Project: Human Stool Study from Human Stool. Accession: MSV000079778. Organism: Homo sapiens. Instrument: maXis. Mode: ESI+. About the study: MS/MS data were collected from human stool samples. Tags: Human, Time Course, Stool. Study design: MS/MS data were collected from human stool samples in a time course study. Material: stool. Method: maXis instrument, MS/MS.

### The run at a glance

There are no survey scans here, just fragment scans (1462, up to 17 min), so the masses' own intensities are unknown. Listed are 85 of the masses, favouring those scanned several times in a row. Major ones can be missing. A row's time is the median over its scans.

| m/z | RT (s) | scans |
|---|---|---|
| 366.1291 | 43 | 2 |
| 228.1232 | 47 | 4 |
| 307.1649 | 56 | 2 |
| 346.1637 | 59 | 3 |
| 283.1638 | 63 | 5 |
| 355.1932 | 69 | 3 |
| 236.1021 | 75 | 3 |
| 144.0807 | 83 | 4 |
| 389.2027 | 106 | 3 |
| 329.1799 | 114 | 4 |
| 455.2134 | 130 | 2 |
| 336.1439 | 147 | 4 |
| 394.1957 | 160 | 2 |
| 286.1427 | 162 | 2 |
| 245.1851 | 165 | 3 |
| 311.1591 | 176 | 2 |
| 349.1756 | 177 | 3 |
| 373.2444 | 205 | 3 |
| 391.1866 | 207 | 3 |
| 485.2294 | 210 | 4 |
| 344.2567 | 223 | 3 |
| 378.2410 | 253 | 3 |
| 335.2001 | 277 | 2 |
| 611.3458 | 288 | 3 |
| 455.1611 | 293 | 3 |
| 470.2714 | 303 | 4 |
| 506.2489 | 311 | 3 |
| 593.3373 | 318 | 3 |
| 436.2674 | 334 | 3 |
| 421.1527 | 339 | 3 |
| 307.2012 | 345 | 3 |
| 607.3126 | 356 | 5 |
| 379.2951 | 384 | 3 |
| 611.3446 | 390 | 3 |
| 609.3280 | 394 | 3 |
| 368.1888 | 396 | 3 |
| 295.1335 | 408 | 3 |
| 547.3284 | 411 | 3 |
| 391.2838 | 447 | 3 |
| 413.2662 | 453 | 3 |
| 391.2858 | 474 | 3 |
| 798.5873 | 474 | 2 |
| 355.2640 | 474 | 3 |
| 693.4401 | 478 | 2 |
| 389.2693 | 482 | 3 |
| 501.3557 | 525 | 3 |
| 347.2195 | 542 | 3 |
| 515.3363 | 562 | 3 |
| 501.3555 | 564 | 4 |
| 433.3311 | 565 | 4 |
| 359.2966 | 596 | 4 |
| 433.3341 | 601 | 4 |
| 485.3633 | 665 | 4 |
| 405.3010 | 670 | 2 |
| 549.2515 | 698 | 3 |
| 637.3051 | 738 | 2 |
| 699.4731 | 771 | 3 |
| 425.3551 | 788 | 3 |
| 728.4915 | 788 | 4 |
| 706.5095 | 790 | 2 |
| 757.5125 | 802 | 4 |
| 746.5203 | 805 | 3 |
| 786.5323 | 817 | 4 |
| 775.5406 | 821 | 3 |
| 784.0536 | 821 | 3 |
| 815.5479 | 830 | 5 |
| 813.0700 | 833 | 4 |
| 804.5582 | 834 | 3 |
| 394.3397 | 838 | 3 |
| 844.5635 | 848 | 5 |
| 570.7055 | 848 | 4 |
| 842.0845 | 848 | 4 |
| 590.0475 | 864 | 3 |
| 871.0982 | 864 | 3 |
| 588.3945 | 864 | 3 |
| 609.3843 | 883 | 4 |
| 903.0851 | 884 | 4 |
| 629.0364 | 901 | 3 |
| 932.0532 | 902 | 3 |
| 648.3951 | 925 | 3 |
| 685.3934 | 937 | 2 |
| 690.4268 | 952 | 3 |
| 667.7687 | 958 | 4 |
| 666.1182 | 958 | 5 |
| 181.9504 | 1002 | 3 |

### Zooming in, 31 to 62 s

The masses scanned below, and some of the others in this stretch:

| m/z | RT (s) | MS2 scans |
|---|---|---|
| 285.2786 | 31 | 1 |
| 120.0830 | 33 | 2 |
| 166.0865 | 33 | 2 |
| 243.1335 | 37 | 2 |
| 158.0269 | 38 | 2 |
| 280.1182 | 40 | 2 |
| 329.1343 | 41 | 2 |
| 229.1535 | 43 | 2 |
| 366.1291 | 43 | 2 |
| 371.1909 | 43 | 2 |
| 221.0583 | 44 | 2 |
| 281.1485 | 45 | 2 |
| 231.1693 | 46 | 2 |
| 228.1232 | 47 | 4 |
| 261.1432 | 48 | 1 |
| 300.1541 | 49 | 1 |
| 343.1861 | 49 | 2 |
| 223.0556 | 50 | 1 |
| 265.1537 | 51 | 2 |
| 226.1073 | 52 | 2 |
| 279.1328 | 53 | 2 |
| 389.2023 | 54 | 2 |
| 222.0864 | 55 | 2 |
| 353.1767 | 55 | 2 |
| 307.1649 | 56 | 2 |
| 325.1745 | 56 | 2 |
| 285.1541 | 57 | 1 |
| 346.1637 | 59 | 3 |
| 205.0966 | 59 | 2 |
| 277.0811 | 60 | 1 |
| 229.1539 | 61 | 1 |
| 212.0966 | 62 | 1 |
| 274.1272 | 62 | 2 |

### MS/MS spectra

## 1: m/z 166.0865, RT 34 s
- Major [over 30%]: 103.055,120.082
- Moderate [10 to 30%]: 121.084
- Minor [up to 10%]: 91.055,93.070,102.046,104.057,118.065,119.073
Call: Fragments: 120.082 C8H10N+, 103.055 C8H7+, 91.055 C7H7+. Ion formula C9H12NO2+; adduct and structure open. Confidence 1.00.

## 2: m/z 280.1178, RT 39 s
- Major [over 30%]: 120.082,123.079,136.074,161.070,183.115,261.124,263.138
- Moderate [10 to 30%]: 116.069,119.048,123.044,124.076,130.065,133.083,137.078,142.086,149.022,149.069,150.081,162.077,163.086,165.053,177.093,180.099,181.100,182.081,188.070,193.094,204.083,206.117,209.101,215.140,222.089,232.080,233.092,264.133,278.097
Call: Assigned product ions: 188.070 C11H10NO2+, 142.086 C7H12NO2+, 130.065 C9H8N+, 124.076 C7H10NO+, 123.079 C8H11O+, 119.048 C8H7O+. C14H18NO5+; most likely C14H17NO5 as [M+H]+. No structure assigned.

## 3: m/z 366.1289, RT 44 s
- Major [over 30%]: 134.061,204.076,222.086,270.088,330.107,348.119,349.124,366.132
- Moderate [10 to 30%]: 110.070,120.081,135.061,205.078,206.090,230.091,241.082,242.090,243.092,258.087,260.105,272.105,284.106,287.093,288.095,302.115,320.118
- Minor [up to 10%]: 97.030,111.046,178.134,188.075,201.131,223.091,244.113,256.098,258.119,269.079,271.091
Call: Ion formula C16H20N3O7+; adduct and structure open. Confidence 0.91.

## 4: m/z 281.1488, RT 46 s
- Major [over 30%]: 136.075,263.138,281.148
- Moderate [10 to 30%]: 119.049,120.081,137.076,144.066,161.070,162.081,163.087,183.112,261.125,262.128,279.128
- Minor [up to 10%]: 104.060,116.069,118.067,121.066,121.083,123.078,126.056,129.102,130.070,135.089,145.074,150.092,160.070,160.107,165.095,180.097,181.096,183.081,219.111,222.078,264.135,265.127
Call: Assigned product ions: 263.138 C14H19N2O3+, 136.075 C8H10NO+. [M+H]+ of C14H20N2O4; a weak lead is Tyrosyl-Valine, CC(C)C(NC(=O)C(N)Cc1ccc(O)cc1)C(=O)O or something close to it. Confidence 0.56.
Structure candidates for C14H20N2O4 [M+H]+, most likely first:
Tyrosyl-Valine, CC(C)C(NC(=O)C(N)Cc1ccc(O)cc1)C(=O)O 23%
something else 77%

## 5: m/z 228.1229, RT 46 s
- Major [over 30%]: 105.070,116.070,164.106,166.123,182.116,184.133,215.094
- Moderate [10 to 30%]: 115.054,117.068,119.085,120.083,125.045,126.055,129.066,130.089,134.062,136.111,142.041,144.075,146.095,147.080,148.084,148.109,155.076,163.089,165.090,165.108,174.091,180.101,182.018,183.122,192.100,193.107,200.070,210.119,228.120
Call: Ion formula C11H18NO4+; adduct and structure open. A better scan would help confirm this.

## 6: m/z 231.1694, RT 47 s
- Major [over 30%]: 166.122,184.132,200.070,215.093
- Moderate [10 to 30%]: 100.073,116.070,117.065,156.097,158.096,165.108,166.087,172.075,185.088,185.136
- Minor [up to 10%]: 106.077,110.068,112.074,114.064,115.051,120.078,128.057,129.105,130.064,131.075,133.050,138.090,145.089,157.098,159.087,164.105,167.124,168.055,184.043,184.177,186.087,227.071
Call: Tentative composition C11H23N2O3+. A better scan would help confirm this. Confidence 0.71.

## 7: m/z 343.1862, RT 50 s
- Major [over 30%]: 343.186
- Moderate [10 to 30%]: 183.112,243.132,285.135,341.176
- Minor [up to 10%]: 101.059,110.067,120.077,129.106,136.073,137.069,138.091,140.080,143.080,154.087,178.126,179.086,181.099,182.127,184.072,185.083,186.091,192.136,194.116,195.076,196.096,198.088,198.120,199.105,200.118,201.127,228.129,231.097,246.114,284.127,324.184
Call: By mass alone: 154.087 C8H12NO2+.

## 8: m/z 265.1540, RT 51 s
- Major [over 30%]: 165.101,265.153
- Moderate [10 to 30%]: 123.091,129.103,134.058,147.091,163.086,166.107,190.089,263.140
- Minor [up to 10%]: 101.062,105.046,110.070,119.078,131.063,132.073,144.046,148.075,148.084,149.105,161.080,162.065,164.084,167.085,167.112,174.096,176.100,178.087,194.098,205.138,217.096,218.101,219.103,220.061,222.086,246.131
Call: C14H21N2O3+; most likely C14H20N2O3 as [M+H]+. No structure assigned. A better scan would help confirm this. Confidence 0.72.

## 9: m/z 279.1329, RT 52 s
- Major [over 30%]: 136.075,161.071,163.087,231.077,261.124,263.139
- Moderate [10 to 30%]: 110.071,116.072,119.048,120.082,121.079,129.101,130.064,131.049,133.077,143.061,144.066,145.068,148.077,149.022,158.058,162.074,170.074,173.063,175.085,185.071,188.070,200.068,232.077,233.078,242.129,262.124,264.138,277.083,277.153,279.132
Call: Tentative composition C14H19N2O4+. A better scan would help confirm this. Confidence 0.66.

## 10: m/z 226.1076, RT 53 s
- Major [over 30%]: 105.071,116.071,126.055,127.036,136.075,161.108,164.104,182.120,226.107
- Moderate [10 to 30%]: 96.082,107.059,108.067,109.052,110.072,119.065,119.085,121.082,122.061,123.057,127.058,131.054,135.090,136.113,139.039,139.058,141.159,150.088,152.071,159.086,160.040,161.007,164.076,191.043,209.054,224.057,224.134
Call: Fragments: 139.039 C7H7O3+, 136.075 C8H10NO+, 126.055 C6H8NO2+, 116.071 C5H10NO2+, 105.071 C8H9+, 96.082 C6H10N+. C11H16NO4+; most likely C11H15NO4 as [M+H]+. No structure assigned.

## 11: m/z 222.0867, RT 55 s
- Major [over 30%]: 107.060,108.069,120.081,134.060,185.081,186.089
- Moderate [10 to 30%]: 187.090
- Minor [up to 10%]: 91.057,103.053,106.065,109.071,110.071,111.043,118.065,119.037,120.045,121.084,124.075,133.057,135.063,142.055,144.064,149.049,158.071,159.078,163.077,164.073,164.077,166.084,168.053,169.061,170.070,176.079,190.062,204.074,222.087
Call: Tentative composition C10H12N3O3+. The call may need more than this one scan. Confidence 0.57.

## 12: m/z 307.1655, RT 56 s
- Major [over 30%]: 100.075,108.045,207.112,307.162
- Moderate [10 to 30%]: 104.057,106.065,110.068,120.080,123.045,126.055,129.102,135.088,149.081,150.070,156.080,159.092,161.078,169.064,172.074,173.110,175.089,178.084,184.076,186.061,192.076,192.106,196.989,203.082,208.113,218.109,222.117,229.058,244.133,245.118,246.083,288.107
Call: By mass alone: 156.080 C11H10N+, 123.045 C7H7O2+, 108.045 C6H6NO+, 106.065 C7H8N+.

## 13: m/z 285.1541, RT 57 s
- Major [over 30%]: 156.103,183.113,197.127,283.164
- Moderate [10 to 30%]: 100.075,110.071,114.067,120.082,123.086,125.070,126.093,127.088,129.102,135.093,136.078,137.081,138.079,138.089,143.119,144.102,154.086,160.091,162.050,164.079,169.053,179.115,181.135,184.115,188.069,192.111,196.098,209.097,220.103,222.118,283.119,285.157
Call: By mass alone: 156.103 C8H14NO2+, 143.119 C7H15N2O+.

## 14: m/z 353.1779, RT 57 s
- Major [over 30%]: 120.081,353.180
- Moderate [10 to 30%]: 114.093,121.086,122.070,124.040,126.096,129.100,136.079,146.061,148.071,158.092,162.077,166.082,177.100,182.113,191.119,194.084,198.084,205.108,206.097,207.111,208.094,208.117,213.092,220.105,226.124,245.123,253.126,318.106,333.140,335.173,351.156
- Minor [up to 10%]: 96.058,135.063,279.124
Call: By mass alone: 158.092 C6H12N3O2+, 124.040 C6H6NO2+, 120.081 C8H10N+. Often a marker: 120.081 (phenylalanine immonium); isomers are possible.

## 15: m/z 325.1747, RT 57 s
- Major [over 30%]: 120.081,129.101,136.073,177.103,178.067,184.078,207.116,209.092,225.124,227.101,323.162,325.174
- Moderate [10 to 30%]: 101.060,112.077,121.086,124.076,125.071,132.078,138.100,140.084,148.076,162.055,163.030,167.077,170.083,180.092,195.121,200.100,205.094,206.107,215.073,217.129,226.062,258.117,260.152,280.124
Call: Candidate ion formulas, none certain: C16H25N2O5+ 0.22. By mass alone: 120.081 C8H10N+, 101.060 C5H9O2+. Often a marker: 120.081 (phenylalanine immonium); isomers are possible.

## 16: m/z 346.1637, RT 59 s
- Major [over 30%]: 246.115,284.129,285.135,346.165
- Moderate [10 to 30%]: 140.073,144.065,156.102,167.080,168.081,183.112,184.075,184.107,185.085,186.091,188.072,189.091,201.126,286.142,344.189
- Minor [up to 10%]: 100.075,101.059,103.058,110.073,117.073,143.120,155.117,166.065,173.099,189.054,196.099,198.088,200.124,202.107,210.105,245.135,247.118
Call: Precursor loses C2H4O2 to 286.142. By mass alone: 144.065 C6H10NO3+.

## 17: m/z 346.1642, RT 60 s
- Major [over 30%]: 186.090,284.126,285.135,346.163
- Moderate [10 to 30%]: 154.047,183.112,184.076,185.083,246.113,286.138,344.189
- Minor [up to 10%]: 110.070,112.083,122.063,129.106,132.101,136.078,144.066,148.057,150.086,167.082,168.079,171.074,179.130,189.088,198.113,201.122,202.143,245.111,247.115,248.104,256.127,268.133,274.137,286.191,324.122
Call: Tentative composition C19H24NO5+. A better scan would help confirm this. Confidence 0.65.

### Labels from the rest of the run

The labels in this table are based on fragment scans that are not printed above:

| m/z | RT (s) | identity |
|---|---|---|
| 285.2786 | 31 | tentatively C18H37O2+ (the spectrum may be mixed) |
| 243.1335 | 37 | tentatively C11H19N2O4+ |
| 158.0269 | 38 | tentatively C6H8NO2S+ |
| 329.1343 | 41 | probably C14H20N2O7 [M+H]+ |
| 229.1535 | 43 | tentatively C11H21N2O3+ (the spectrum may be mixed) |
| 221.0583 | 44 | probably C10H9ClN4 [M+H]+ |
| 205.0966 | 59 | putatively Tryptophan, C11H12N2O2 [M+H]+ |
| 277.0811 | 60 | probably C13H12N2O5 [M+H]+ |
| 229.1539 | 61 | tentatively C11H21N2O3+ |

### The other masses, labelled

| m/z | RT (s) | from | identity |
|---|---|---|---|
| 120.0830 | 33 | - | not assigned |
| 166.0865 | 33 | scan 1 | C9H12NO2+ |
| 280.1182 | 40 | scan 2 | probably C14H17NO5 [M+H]+ |
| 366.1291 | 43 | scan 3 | C16H20N3O7+ |
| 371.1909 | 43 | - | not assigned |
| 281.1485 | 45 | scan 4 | tentatively Tyrosyl-Valine or an isomer, C14H20N2O4 [M+H]+ |
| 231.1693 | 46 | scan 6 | tentatively C11H23N2O3+ |
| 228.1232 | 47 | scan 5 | probably C11H18NO4+ |
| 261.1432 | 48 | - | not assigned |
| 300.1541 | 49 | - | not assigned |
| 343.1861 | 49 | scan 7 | not assigned |
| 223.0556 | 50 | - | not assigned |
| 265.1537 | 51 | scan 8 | probably C14H20N2O3 [M+H]+ |
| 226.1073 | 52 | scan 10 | probably C11H15NO4 [M+H]+ |
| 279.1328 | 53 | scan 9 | tentatively C14H19N2O4+ |
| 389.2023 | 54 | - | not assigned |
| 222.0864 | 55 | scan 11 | tentatively C10H12N3O3+ |
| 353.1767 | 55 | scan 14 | not assigned |
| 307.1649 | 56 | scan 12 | not assigned |
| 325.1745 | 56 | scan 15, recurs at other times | not assigned (perhaps background, or a peak's tail) |
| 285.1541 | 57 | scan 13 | not assigned |
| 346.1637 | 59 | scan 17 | tentatively C19H24NO5+ |
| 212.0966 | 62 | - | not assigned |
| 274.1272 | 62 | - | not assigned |